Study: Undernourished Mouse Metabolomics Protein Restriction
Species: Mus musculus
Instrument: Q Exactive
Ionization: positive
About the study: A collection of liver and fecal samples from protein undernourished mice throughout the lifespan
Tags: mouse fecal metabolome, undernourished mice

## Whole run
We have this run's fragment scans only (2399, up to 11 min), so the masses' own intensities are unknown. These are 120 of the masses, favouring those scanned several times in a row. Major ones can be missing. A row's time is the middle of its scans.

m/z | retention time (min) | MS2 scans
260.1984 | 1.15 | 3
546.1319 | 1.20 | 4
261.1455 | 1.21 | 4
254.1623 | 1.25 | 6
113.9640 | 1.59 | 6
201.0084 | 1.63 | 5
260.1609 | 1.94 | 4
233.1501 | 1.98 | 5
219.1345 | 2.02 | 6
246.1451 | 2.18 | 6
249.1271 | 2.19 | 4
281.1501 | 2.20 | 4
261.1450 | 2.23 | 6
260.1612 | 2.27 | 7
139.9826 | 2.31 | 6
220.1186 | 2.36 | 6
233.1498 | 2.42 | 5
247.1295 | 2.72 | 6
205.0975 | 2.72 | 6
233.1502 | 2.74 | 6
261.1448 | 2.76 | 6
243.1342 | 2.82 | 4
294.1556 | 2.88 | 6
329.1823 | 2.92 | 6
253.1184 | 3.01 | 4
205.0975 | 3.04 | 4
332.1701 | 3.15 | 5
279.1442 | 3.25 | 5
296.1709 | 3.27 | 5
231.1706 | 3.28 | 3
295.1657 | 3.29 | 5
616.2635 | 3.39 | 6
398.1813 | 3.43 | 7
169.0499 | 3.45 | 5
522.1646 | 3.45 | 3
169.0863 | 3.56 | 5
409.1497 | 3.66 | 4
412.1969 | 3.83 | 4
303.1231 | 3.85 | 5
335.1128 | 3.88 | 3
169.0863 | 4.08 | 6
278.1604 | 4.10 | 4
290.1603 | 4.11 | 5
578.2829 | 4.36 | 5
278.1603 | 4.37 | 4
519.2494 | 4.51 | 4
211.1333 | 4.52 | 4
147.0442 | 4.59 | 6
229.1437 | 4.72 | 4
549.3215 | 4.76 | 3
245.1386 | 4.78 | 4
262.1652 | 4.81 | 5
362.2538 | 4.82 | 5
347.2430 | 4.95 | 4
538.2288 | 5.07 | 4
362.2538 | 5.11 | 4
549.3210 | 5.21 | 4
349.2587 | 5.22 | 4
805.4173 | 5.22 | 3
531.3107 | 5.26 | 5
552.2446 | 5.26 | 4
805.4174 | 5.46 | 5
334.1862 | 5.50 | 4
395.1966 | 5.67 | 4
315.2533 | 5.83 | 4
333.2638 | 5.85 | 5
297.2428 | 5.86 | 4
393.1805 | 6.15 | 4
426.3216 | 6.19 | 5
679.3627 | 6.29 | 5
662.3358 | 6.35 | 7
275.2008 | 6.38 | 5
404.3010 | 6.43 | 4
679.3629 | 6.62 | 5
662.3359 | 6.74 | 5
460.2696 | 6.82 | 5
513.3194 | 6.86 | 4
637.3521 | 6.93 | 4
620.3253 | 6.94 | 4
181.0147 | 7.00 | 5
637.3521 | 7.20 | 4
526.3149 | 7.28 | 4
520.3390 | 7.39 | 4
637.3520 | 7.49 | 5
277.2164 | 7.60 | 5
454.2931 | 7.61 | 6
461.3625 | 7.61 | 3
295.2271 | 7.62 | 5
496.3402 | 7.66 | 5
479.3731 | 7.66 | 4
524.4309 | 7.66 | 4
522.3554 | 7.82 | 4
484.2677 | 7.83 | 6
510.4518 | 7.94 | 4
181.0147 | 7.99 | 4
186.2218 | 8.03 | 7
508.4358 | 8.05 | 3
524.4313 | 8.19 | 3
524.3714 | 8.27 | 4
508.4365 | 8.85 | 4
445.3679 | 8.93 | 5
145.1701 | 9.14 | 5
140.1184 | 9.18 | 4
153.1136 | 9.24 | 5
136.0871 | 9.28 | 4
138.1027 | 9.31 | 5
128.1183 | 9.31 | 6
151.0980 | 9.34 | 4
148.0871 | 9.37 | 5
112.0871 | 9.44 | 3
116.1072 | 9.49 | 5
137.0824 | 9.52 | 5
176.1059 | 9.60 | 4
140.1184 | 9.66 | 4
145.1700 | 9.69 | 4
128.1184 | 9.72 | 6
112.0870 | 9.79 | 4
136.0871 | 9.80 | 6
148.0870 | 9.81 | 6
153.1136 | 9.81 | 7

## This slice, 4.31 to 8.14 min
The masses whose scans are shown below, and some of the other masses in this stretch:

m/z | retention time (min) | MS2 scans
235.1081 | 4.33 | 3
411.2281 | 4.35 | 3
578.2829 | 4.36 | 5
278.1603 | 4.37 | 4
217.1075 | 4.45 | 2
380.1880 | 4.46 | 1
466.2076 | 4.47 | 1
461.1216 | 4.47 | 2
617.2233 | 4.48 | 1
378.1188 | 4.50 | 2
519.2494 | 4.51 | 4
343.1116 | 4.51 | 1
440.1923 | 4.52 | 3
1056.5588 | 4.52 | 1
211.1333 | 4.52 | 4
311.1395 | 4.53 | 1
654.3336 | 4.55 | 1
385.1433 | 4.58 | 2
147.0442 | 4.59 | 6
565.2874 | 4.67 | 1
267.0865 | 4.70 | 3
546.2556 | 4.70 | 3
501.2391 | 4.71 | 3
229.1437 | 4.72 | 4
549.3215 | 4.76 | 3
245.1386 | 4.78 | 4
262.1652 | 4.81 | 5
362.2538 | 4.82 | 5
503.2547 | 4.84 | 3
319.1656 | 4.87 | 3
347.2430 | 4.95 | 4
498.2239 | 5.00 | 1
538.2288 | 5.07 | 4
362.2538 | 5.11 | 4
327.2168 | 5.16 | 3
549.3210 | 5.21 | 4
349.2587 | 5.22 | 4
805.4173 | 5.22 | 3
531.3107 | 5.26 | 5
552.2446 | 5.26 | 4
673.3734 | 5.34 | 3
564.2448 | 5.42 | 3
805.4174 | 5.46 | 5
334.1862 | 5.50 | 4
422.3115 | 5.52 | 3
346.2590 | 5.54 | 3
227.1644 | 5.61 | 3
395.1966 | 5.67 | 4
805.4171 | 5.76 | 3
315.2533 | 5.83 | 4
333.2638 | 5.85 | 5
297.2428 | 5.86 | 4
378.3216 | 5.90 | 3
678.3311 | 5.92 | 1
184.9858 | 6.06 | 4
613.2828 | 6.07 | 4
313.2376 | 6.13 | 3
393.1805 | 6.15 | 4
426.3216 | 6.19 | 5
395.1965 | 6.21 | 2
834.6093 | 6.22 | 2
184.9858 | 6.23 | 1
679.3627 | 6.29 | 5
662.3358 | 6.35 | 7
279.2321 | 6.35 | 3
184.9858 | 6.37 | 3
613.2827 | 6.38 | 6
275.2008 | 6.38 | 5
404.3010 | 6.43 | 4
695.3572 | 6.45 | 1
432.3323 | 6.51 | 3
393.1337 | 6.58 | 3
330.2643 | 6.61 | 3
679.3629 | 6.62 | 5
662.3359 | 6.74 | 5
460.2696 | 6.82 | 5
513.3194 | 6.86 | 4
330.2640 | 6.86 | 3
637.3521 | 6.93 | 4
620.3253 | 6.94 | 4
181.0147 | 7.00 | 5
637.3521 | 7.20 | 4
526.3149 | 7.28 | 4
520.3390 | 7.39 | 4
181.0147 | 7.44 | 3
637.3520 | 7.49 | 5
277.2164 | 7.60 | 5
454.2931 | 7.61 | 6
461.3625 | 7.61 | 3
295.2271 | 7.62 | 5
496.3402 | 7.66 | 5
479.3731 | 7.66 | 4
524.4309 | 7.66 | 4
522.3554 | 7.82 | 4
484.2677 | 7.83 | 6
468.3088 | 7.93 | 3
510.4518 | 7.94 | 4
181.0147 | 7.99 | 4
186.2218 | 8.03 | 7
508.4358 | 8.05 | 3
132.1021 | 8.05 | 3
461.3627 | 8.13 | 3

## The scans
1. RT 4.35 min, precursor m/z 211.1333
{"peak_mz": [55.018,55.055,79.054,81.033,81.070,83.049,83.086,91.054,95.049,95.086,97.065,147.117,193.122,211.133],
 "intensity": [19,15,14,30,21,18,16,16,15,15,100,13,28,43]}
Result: Composition C12H19O3+; not identified further. Confidence 1.00.
Peak formulas, by exact mass:
  211.133 precursor
  193.122 C12H17O2+ loss of H2O
  147.117 C11H15+ loss of CH2O2 + H2O
  97.065 C6H9O+
  95.086 C7H11+
  95.049 C6H7O+
  91.054 C7H7+
  83.086 C6H11+
  83.049 C5H7O+
  81.070 C6H9+
  81.033 C5H5O+
  79.054 C6H7+
  55.055 C4H7+
  55.018 C3H3O+

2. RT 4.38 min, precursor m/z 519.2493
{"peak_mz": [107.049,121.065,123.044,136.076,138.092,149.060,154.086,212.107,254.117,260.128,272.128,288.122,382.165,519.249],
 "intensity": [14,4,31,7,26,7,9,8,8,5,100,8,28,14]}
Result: Best ion formula, uncertain: C30H35N2O6+. Confidence 0.66.
Peak formulas, by exact mass:
  519.249 precursor
  382.165 C22H24NO5+
  288.122 C16H18NO4+
  272.128 C16H18NO3+
  260.128 C15H18NO3+
  254.117 C16H16NO2+
  212.107 C14H14NO+
  154.086 C8H12NO2+
  149.060 C9H9O2+
  138.092 C8H12NO+
  136.076 C8H10NO+
  123.044 C7H7O2+
  121.065 C8H9O+
  107.049 C7H7O+

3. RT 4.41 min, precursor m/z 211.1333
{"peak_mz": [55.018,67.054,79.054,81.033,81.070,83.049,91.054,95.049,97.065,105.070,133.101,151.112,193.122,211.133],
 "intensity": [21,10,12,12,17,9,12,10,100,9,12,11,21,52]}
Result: Composition C12H19O3+; not identified further. Confidence 1.00.
Peak formulas, by exact mass:
  211.133 precursor
  193.122 C12H17O2+ loss of H2O
  151.112 C10H15O+ loss of C2H4O2
  133.101 C10H13+ loss of C2H6O3
  105.070 C8H9+
  97.065 C6H9O+
  95.049 C6H7O+
  91.054 C7H7+
  83.049 C5H7O+
  81.070 C6H9+
  81.033 C5H5O+
  79.054 C6H7+
  67.054 C5H7+
  55.018 C3H3O+

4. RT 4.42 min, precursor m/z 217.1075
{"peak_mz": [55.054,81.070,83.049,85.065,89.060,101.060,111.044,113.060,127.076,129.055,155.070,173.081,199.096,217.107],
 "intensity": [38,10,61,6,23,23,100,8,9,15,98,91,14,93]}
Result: Composition C10H17O5+; not identified further. Confidence 0.99.
Peak formulas, by exact mass:
  217.107 precursor
  199.096 C10H15O4+ loss of H2O
  173.081 C8H13O4+ loss of C2H4O
  155.070 C8H11O3+ loss of C2H6O2
  129.055 C6H9O3+ loss of C4H8O2
  127.076 C7H11O2+ loss of C3H6O3
  113.060 C6H9O2+
  111.044 C6H7O2+
  101.060 C5H9O2+
  89.060 C4H9O2+
  85.065 C5H9O+
  83.049 C5H7O+
  81.070 C6H9+
  55.054 C4H7+

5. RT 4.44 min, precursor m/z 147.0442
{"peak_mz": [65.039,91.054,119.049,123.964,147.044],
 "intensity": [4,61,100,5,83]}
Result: Composition C9H7O2+; not identified further. Confidence 1.00.
Peak formulas, by exact mass:
  147.044 precursor
  119.049 C8H7O+ loss of CO
  91.054 C7H7+ loss of C2O2

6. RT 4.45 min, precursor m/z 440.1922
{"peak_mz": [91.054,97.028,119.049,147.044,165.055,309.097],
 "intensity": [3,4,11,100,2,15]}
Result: Best ion formula, uncertain: C21H30NO9+. Confidence 0.66.
Candidates for C21H26O9 [M+NH4]+, with the chance of each:
  O=C(C=Cc1ccc(O)cc1)OC1C(OC2CC=CCC2O)OC(CO)C(O)C1O: 0.10
  other: 0.90
Peak formulas, by exact mass:
  309.097 C15H17O7+
  147.044 C9H7O2+
  119.049 C8H7O+

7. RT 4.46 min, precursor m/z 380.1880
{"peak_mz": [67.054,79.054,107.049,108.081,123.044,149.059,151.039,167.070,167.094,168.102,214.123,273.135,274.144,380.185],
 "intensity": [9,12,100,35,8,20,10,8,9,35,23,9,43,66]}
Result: Ranked ion formulas (unconfirmed): C20H30NO4S+ 0.32. Low-mass fragments fit 168.102 C9H14NO2+, 123.044 C7H7O2+, 108.081 C7H10N+, 107.049 C7H7O+, 79.054 C6H7+, 67.054 C5H7+.

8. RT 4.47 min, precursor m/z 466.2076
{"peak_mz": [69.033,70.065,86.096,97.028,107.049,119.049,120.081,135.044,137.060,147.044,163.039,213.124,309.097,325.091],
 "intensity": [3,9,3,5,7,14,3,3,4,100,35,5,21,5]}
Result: Ion C23H32NO9+, likely [M+NH4]+ of C23H28O9; structure open. Confidence 0.79.
Peak formulas, by exact mass:
  325.091 C15H17O8+
  309.097 C15H17O7+
  163.039 C9H7O3+
  147.044 C9H7O2+
  137.060 C8H9O2+
  119.049 C8H7O+
  107.049 C7H7O+
  97.028 C5H5O2+

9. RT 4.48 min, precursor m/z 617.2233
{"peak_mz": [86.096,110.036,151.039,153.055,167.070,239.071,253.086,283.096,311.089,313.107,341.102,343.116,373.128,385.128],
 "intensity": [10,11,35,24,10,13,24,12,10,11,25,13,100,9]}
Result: Low-mass fragments fit 153.055 C8H9O3+, 86.096 C5H12N+.

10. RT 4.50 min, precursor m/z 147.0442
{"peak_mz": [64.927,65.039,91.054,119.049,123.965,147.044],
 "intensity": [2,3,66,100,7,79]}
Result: Composition C9H7O2+; not identified further. Confidence 1.00.
Peak formulas, by exact mass:
  147.044 precursor
  119.049 C8H7O+ loss of CO
  91.054 C7H7+ loss of C2O2

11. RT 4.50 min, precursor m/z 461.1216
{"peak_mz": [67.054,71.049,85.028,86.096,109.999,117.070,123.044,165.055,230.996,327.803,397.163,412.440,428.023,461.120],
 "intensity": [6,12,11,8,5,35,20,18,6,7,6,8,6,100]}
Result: Low-mass fragments fit 123.044 C7H7O2+, 117.070 C9H9+, 86.096 C5H12N+, 85.028 C4H5O2+, 71.049 C4H7O+, 67.054 C5H7+. Possible markers: 86.096 (leucine or isoleucine immonium).

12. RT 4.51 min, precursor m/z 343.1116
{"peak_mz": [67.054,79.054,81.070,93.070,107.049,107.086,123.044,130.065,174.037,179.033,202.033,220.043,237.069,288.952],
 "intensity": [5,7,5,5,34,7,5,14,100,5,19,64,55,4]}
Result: Best ion formula, uncertain: C18H19N2O3S+. Confidence 0.55.
Peak formulas, by exact mass:
  237.069 C11H13N2O2S+
  220.043 C11H10NO2S+
  202.033 C11H8NOS+
  174.037 C10H8NS+
  130.065 C9H8N+
  123.044 C7H7O2+
  107.086 C8H11+
  107.049 C7H7O+
  93.070 C7H9+
  81.070 C6H9+
  79.054 C6H7+
  67.054 C5H7+

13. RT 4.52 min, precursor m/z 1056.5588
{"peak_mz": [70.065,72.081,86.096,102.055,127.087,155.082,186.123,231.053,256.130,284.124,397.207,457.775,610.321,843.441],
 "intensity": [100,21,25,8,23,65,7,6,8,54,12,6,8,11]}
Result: Best ion formula, uncertain: C46H78N11O17+. Confidence 0.60.
Peak formulas, by exact mass:
  284.124 C12H18N3O5+
  256.130 C12H14N7+
  186.123 C8H16N3O2+
  155.082 C7H11N2O2+
  127.087 C6H11N2O+
  102.055 C4H8NO2+
  86.096 C5H12N+
  72.081 C4H10N+
  70.065 C4H8N+

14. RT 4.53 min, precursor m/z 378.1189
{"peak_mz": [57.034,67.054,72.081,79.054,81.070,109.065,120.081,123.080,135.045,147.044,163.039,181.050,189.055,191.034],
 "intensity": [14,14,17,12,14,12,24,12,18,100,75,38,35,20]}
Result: Best ion formula, uncertain: C18H20NO8+. Confidence 0.89.
Peak formulas, by exact mass:
  191.034 C10H7O4+
  189.055 C11H9O3+
  181.050 C9H9O4+
  163.039 C9H7O3+
  147.044 C9H7O2+
  135.045 C8H7O2+
  123.080 C8H11O+
  109.065 C7H9O+
  81.070 C6H9+
  79.054 C6H7+
  67.054 C5H7+
  57.034 C3H5O+

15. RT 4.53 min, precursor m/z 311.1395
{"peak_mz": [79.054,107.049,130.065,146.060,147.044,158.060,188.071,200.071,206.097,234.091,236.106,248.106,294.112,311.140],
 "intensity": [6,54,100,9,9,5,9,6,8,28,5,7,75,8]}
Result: Tentatively O=C(O)C(Cc1c[nH]c2ccccc12)NCc1ccc(O)cc1 or a related isomer (C18H18N2O3, [M+H]+). Confidence 0.52.
Candidates for C18H18N2O3 [M+H]+, with the chance of each:
  O=C(O)C(Cc1c[nH]c2ccccc12)NCc1ccc(O)cc1: 0.31
  other: 0.69
Peak formulas, by exact mass:
  311.140 precursor
  294.112 C18H16NO3+ loss of NH3
  248.106 C17H14NO+ loss of CH5NO2
  236.106 C16H14NO+ loss of C2H5NO2
  234.091 C16H12NO+ loss of C2H7NO2
  206.097 C15H12N+
  200.071 C12H10NO2+
  188.071 C11H10NO2+
  158.060 C10H8NO+
  147.044 C9H7O2+
  146.060 C9H8NO+
  130.065 C9H8N+
  107.049 C7H7O+
  79.054 C6H7+

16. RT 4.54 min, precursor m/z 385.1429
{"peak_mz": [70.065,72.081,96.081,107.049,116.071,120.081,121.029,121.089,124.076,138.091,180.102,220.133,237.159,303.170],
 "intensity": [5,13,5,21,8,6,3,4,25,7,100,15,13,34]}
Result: Ranked ion formulas (unconfirmed): C17H25N2O6S+ 0.61. The first would be C17H24N2O6S as [M+H]+. Assuming C17H25N2O6S+: fragments: 303.170 C17H23N2O3+, 237.159 C13H21N2O2+, 220.133 C13H18NO2+, 180.102 C10H14NO2+, 138.091 C8H12NO+, 124.076 C7H10NO+, 120.081 C8H10N+, 116.071 C5H10NO2+, 107.049 C7H7O+, 96.081 C6H10N+, 72.081 C4H10N+, 70.065 C4H8N+.

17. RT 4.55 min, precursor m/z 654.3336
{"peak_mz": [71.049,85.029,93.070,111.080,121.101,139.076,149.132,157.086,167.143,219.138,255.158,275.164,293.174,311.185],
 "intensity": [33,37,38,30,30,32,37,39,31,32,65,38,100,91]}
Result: Ranked ion formulas (unconfirmed): C29H52NO15+ 0.74. Assuming C29H52NO15+: assigned ions: 311.185 C17H27O5+, 293.174 C17H25O4+, 275.164 C17H23O3+, 255.158 C14H23O4+, 219.138 C14H19O2+, 167.143 C11H19O+, 157.086 C8H13O3+, 149.132 C11H17+, 139.076 C8H11O2+, 121.101 C9H13+, 111.080 C7H11O+, 93.070 C7H9+, 85.029 C4H5O2+, 71.049 C4H7O+.

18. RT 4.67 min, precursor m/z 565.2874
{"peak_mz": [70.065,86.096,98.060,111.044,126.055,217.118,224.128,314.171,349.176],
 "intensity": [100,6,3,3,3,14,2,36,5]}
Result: Ranked ion formulas (unconfirmed): C27H41N4O9+ 0.33. Low-mass fragments fit 86.096 C5H12N+, 70.065 C4H8N+. Possible markers: 70.065 (proline immonium).

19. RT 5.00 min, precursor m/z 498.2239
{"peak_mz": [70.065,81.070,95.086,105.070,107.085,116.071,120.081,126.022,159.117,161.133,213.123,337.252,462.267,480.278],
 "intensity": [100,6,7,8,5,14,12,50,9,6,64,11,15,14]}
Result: Low-mass fragments fit 161.133 C12H17+, 159.117 C12H15+, 120.081 C8H10N+, 116.071 C5H10NO2+, 105.070 C8H9+, 95.086 C7H11+, 81.070 C6H9+, 70.065 C4H8N+. Possible markers: 70.065 (proline immonium).

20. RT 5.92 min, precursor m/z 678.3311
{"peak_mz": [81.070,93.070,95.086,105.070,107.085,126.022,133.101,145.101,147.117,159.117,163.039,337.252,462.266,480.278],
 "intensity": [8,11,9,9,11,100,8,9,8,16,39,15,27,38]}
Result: Low-mass fragments fit 159.117 C12H15+, 147.117 C11H15+, 145.101 C11H13+, 133.101 C10H13+, 107.085 C8H11+, 105.070 C8H9+, 95.086 C7H11+, 93.070 C7H9+, 81.070 C6H9+.

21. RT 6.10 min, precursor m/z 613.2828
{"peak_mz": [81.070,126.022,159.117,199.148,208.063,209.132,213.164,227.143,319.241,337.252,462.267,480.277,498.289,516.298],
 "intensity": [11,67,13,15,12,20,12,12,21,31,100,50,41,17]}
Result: Composition C26H49N2O10S2+; not identified further. Confidence 0.97. Likely class: Steroids and steroid derivatives.
Peak formulas, by exact mass:
  516.298 C26H46NO7S+ loss of H3NO3S
  227.143 C16H19O+
  213.164 C16H21+
  199.148 C15H19+
  159.117 C12H15+
  126.022 C2H8NO3S+
  81.070 C6H9+

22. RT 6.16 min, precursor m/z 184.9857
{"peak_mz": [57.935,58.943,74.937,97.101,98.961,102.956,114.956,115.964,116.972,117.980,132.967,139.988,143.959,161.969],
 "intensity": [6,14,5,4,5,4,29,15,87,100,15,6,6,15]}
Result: Reads as inorganic or metal-containing ion. Confidence 0.80.

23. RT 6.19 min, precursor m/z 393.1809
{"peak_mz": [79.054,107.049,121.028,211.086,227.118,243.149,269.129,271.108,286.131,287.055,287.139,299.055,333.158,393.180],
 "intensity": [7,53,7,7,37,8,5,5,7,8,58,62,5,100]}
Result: Best ion formula, uncertain: C23H25N2O4+. A better scan would help confirm this. Confidence 0.74.
Peak formulas, by exact mass:
  393.180 precursor
  287.139 C16H19N2O3+
  286.131 C16H18N2O3+•
  271.108 C15H15N2O3+
  269.129 C16H17N2O2+
  243.149 C15H19N2O+
  227.118 C14H15N2O+
  211.086 C13H11N2O+
  121.028 C7H5O2+
  107.049 C7H7O+
  79.054 C6H7+

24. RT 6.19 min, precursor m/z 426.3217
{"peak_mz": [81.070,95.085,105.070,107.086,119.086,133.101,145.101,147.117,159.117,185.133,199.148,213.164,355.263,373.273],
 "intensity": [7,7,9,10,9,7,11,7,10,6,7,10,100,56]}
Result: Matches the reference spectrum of cholic acid. Formula C24H40O5, ion [M+NH4]+, structure CC(CCC(=O)O)C1CCC2C3C(O)CC4CC(O)CCC4(C)C3CC(O)C12C.
Peak formulas, by exact mass:
  373.273 C24H37O3+ loss of 2 H2O + NH3
  355.263 C24H35O2+
  213.164 C16H21+
  199.148 C15H19+
  185.133 C14H17+
  159.117 C12H15+
  147.117 C11H15+
  145.101 C11H13+
  133.101 C10H13+
  119.086 C9H11+
  107.086 C8H11+
  105.070 C8H9+
  95.085 C7H11+
  81.070 C6H9+

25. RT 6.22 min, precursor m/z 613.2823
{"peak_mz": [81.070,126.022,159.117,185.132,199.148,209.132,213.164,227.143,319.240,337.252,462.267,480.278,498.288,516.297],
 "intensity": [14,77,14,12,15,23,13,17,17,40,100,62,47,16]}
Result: Composition C26H49N2O10S2+; not identified further. Confidence 0.97. Likely class: Steroids and steroid derivatives.
Peak formulas, by exact mass:
  516.297 C26H46NO7S+ loss of H3NO3S
  319.240 C16H35N2O2S+
  227.143 C16H19O+
  213.164 C16H21+
  199.148 C15H19+
  185.132 C14H17+
  159.117 C12H15+
  126.022 C2H8NO3S+
  81.070 C6H9+

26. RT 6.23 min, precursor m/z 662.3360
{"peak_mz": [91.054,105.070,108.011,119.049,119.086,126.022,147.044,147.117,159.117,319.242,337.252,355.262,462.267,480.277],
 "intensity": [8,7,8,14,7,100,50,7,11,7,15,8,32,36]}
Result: Ion C35H52NO9S+, likely [M+H]+ of C35H51NO9S; structure open. Confidence 0.87. Likely class: Steroids and steroid derivatives.
Peak formulas, by exact mass:
  480.277 C26H42NO5S+
  462.267 C26H40NO4S+
  355.262 C24H35O2+
  337.252 C24H33O+
  319.242 C24H31+
  159.117 C12H15+
  147.117 C11H15+
  147.044 C9H7O2+
  126.022 C2H8NO3S+
  119.086 C9H11+
  119.049 C8H7O+
  108.011 C2H6NO2S+
  105.070 C8H9+
  91.054 C7H7+

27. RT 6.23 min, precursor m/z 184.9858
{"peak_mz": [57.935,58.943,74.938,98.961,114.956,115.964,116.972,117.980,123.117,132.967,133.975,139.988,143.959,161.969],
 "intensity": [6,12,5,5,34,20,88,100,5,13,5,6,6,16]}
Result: Reads as inorganic or metal-containing ion. Confidence 0.80.

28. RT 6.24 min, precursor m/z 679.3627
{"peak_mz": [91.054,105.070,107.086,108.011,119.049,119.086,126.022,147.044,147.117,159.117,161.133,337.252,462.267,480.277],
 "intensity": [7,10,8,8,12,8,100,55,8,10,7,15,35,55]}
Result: Elutes with scan 26, and the two masses fit one molecule, C35H51NO9S, as [M+H]+ there and [M+NH4]+ here. That would make the ion C35H55N2O9S+.
Candidates for C35H51NO9S [M+NH4]+, with the chance of each:
  CC(CCC(=O)NCCS(=O)(=O)O)C1CCC2C3C(O)C(O)C4CC(OC(=O)C=Cc5ccc(O)cc5)CCC4(C)C3CCC12C (in silico): 0.11
  other: 0.89
Peak formulas, by exact mass:
  480.277 C26H42NO5S+
  462.267 C26H40NO4S+
  161.133 C12H17+
  159.117 C12H15+
  147.117 C11H15+
  147.044 C9H7O2+
  126.022 C2H8NO3S+
  119.086 C9H11+
  119.049 C8H7O+
  108.011 C2H6NO2S+
  107.086 C8H11+
  105.070 C8H9+
  91.054 C7H7+

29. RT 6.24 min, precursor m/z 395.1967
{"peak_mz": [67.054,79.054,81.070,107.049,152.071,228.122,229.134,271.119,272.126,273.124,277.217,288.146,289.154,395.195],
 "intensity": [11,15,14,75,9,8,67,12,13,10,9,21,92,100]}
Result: Ion C23H27N2O4+, likely [M+H]+ of C23H26N2O4; structure open. Confidence 0.88.
Peak formulas, by exact mass:
  395.195 precursor
  289.154 C16H21N2O3+
  288.146 C16H20N2O3+•
  273.124 C15H17N2O3+
  229.134 C14H17N2O+
  228.122 C11H18NO4+
  152.071 C8H10NO2+
  107.049 C7H7O+
  81.070 C6H9+
  79.054 C6H7+
  67.054 C5H7+

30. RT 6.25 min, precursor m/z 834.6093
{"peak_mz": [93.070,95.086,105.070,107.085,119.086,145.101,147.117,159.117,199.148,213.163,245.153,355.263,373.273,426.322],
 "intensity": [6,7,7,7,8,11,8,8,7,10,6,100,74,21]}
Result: Elutes with scan 24, and together they fit one molecule, C24H40O5, as [M+NH4]+ there and [2M+NH4]+ here. [2M+NH4]+ of C24H40O5; best candidate, uncertain: cholic acid, CC(CCC(=O)O)C1CCC2C3C(O)CC4CC(O)CCC4(C)C3CC(O)C12C. Confidence 0.53. Likely class: Steroids and steroid derivatives. This ion alone may not settle the call.
Peak formulas, by exact mass:
  426.322 C24H44NO5+
  373.273 C24H37O3+
  355.263 C24H35O2+
  245.153 C16H21O2+
  213.163 C16H21+
  199.148 C15H19+
  159.117 C12H15+
  147.117 C11H15+
  145.101 C11H13+
  119.086 C9H11+
  107.085 C8H11+
  105.070 C8H9+
  95.086 C7H11+
  93.070 C7H9+

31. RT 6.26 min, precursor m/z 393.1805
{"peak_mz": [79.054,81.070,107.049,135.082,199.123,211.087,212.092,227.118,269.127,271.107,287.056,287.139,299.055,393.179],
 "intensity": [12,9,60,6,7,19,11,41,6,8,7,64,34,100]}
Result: Best ion formula, uncertain: C23H25N2O4+. A better scan would help confirm this. Confidence 0.71.
Peak formulas, by exact mass:
  393.179 precursor
  287.139 C16H19N2O3+
  271.107 C15H15N2O3+
  227.118 C14H15N2O+
  212.092 C10H14NO4+
  211.087 C13H11N2O+
  199.123 C13H15N2+
  107.049 C7H7O+
  81.070 C6H9+
  79.054 C6H7+

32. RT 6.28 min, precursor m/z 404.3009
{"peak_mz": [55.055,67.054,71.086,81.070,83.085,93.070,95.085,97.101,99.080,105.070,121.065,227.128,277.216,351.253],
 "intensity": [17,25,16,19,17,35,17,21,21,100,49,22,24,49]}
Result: Ion C21H42NO6+, likely [M+NH4]+ of C21H38O6; structure open. Confidence 0.90.
Peak formulas, by exact mass:
  351.253 C21H35O4+ loss of 2 H2O + NH3
  277.216 C18H29O2+
  121.065 C8H9O+
  105.070 C8H9+
  99.080 C6H11O+
  97.101 C7H13+
  95.085 C7H11+
  93.070 C7H9+
  83.085 C6H11+
  81.070 C6H9+
  71.086 C5H11+
  67.054 C5H7+
  55.055 C4H7+

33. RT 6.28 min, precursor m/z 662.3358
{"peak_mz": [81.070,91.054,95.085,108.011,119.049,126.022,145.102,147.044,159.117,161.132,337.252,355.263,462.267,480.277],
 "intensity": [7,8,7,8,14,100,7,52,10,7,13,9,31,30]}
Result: Ion C35H52NO9S+, likely [M+H]+ of C35H51NO9S; structure open. Confidence 0.87.
Peak formulas, by exact mass:
  480.277 C26H42NO5S+
  462.267 C26H40NO4S+
  355.263 C24H35O2+
  337.252 C24H33O+
  161.132 C12H17+
  159.117 C12H15+
  147.044 C9H7O2+
  145.102 C11H13+
  126.022 C2H8NO3S+
  119.049 C8H7O+
  108.011 C2H6NO2S+
  95.085 C7H11+
  91.054 C7H7+
  81.070 C6H9+

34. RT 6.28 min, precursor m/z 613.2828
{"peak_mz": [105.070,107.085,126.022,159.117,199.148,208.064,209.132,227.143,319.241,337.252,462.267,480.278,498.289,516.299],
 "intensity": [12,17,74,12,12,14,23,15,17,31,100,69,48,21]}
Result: Composition C26H49N2O10S2+; not identified further. Confidence 0.97. Likely class: Steroids and steroid derivatives.
Peak formulas, by exact mass:
  516.299 C26H46NO7S+ loss of H3NO3S
  227.143 C16H19O+
  208.064 C7H14NO4S+
  199.148 C15H19+
  159.117 C12H15+
  126.022 C2H8NO3S+
  107.085 C8H11+
  105.070 C8H9+

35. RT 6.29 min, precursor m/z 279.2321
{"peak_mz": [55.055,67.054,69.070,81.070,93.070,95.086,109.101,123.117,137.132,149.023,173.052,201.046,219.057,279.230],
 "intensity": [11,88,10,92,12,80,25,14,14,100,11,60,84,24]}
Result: Composition C18H31O2+; not identified further. Confidence 0.99.
Peak formulas, by exact mass:
  279.230 precursor
  137.132 C10H17+
  123.117 C9H15+
  109.101 C8H13+
  95.086 C7H11+
  93.070 C7H9+
  81.070 C6H9+
  69.070 C5H9+
  67.054 C5H7+
  55.055 C4H7+

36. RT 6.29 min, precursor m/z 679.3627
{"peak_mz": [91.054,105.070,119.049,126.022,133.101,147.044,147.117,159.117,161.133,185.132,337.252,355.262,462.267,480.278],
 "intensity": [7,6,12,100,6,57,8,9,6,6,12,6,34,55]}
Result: Comes out with scan 26, and together they fit one molecule, C35H51NO9S, as [M+H]+ there and [M+NH4]+ here. That would make the ion C35H55N2O9S+.
Candidates for C35H51NO9S [M+NH4]+, with the chance of each:
  CC(CCC(=O)NCCS(=O)(=O)O)C1CCC2C3C(O)C(O)C4CC(OC(=O)C=Cc5ccc(O)cc5)CCC4(C)C3CCC12C (in silico): 0.11
  other: 0.89
Peak formulas, by exact mass:
  480.278 C26H42NO5S+
  462.267 C26H40NO4S+
  355.262 C24H35O2+
  185.132 C14H17+
  161.133 C12H17+
  159.117 C12H15+
  147.117 C11H15+
  147.044 C9H7O2+
  133.101 C10H13+
  126.022 C2H8NO3S+
  119.049 C8H7O+
  105.070 C8H9+
  91.054 C7H7+

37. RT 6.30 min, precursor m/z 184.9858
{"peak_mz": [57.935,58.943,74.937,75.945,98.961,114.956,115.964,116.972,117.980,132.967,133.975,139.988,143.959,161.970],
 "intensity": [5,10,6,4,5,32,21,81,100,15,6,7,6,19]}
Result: Reads as inorganic or metal-containing ion. Confidence 0.80.

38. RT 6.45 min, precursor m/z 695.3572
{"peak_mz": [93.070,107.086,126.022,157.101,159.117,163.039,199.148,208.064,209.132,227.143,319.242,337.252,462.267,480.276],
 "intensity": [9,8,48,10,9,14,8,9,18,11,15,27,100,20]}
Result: Low-mass fragments fit 159.117 C12H15+, 157.101 C12H13+, 107.086 C8H11+, 93.070 C7H9+.

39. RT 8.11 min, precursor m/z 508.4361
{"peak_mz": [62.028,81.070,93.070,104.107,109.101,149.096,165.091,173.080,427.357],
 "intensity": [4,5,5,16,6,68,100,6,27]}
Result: Composition C31H58NO4+; not identified further. Confidence 0.98. Likely class: Prenol lipids.
Peak formulas, by exact mass:
  427.357 C29H47O2+
  173.080 C8H13O4+
  165.091 C10H13O2+
  149.096 C10H13O+
  109.101 C8H13+
  93.070 C7H9+
  81.070 C6H9+

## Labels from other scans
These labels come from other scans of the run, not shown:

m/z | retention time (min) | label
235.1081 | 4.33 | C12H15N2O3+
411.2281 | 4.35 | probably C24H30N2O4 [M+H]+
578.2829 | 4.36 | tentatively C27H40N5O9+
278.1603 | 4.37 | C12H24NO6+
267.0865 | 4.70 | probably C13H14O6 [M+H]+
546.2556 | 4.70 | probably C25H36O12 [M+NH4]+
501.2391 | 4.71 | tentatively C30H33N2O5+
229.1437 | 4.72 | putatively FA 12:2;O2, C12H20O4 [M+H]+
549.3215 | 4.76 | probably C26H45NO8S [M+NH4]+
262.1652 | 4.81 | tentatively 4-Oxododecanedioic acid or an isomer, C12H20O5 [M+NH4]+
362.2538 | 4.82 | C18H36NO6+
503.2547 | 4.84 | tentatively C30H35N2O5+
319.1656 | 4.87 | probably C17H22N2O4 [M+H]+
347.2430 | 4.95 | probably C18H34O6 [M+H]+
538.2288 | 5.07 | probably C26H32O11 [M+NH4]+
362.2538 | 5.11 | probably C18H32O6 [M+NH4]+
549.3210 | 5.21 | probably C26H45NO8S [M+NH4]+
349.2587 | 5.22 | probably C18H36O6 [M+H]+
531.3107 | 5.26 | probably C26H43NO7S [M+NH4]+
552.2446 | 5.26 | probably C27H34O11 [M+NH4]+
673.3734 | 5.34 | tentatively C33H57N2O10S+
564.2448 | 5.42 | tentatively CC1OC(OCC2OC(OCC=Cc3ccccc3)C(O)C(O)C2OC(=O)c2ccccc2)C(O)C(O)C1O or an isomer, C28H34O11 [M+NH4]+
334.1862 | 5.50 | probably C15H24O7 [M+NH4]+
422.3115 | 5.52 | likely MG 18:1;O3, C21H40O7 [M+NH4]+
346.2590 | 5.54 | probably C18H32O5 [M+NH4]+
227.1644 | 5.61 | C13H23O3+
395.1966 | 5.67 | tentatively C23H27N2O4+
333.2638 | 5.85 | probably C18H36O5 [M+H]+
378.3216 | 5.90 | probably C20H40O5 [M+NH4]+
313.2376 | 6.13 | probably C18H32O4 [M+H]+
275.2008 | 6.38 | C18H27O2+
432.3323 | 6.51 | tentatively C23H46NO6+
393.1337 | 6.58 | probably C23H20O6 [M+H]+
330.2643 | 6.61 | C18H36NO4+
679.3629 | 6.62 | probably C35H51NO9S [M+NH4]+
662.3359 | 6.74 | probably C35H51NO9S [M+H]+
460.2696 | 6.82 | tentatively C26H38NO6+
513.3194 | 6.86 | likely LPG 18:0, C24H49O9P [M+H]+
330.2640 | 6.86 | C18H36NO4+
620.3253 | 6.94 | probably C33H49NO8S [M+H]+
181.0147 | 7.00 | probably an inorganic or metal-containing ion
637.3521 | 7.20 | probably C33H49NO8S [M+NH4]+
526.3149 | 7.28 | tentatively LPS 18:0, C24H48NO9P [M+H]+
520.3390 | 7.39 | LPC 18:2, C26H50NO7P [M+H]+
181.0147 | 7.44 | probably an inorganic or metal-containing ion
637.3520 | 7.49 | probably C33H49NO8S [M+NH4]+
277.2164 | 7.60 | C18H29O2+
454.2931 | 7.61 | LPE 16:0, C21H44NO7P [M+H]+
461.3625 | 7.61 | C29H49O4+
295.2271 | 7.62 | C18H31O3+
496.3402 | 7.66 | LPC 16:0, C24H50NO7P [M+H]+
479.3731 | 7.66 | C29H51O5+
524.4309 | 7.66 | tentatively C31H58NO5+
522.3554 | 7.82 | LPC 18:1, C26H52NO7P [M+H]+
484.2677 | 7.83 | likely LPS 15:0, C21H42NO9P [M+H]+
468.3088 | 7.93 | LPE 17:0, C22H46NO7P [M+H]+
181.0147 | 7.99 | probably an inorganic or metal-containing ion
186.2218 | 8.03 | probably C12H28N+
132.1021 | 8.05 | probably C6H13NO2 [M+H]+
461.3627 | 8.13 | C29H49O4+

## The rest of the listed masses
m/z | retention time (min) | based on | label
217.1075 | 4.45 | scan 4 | C10H17O5+
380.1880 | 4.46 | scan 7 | unassigned
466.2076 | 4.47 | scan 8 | probably C23H28O9 [M+NH4]+
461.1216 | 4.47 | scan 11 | unassigned
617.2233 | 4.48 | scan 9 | unassigned
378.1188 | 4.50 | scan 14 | tentatively C18H20NO8+
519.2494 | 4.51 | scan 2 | tentatively C30H35N2O6+
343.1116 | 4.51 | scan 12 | tentatively C18H19N2O3S+
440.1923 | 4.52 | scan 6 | tentatively C21H30NO9+
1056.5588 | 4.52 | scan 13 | tentatively C46H78N11O17+
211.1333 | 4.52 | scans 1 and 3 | C12H19O3+
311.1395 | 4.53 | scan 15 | tentatively O=C(O)C(Cc1c[nH]c2ccccc12)NCc1ccc(O)cc1 or an isomer, C18H18N2O3 [M+H]+
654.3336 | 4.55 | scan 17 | unassigned
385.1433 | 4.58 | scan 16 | unassigned
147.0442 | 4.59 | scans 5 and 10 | C9H7O2+
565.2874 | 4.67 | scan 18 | unassigned
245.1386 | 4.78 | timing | probably [M+H]+ of the molecule that gives 262.1652 (tentatively 4-Oxododecanedioic acid or an isomer)
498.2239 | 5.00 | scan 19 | unassigned
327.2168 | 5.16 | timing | probably [M+H-H2O]+ of the molecule that gives 362.2538 (C18H32O6)
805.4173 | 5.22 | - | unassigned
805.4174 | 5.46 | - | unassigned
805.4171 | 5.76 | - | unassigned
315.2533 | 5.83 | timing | probably [M+H-H2O]+ of the molecule that gives 333.2638 (C18H36O5)
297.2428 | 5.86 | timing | probably [M+H-2H2O]+ of the molecule that gives 333.2638 (C18H36O5)
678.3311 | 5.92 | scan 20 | unassigned
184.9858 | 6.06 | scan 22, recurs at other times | probably an inorganic or metal-containing ion (perhaps background, or a peak's tail)
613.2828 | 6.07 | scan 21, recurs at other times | C26H49N2O10S2+ (perhaps background, or a peak's tail)
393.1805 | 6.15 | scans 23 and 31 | tentatively C23H25N2O4+
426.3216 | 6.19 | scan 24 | putatively cholic acid, C24H40O5 [M+NH4]+
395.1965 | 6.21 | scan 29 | probably C23H26N2O4 [M+H]+
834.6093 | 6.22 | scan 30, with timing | probably [2M+NH4]+ of the molecule that gives 426.3216 (putatively cholic acid)
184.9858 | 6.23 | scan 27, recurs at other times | probably an inorganic or metal-containing ion (perhaps background, or a peak's tail)
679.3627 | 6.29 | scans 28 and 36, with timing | probably [M+NH4]+ of the molecule that gives 662.3358 (C35H51NO9S)
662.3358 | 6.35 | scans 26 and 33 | probably C35H51NO9S [M+H]+
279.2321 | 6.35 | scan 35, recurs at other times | C18H31O2+ (perhaps background, or a peak's tail)
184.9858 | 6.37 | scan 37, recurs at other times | probably an inorganic or metal-containing ion (perhaps background, or a peak's tail)
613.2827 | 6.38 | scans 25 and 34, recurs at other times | C26H49N2O10S2+ (perhaps background, or a peak's tail)
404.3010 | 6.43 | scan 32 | probably C21H38O6 [M+NH4]+
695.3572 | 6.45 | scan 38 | unassigned
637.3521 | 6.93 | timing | probably [M+NH4]+ of the molecule that gives 620.3253 (C33H49NO8S)
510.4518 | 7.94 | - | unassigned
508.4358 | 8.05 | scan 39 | C31H58NO4+

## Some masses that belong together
- At 4.81 min, 2 masses probably come from one molecule, tentatively 4-Oxododecanedioic acid or an isomer (C12H20O5): 262.1652 [M+NH4]+ and 245.1386 [M+H]+.
- At 5.11 min, 2 masses probably come from one molecule, C18H32O6: 362.2538 [M+NH4]+ and 327.2168 [M+H-H2O]+.
- At 5.85 min, 3 masses probably come from one molecule, C18H36O5: 333.2638 [M+H]+, 315.2533 [M+H-H2O]+ and 297.2428 [M+H-2H2O]+.
- At 6.19 min, 2 masses probably come from one molecule, putatively cholic acid (C24H40O5): 426.3216 [M+NH4]+ and 834.6093 [2M+NH4]+.
- At 6.35 min, 2 masses probably come from one molecule, C35H51NO9S: 662.3358 [M+H]+ and 679.3627 [M+NH4]+.
- At 6.94 min, 2 masses probably come from one molecule, C33H49NO8S: 620.3253 [M+H]+ and 637.3521 [M+NH4]+.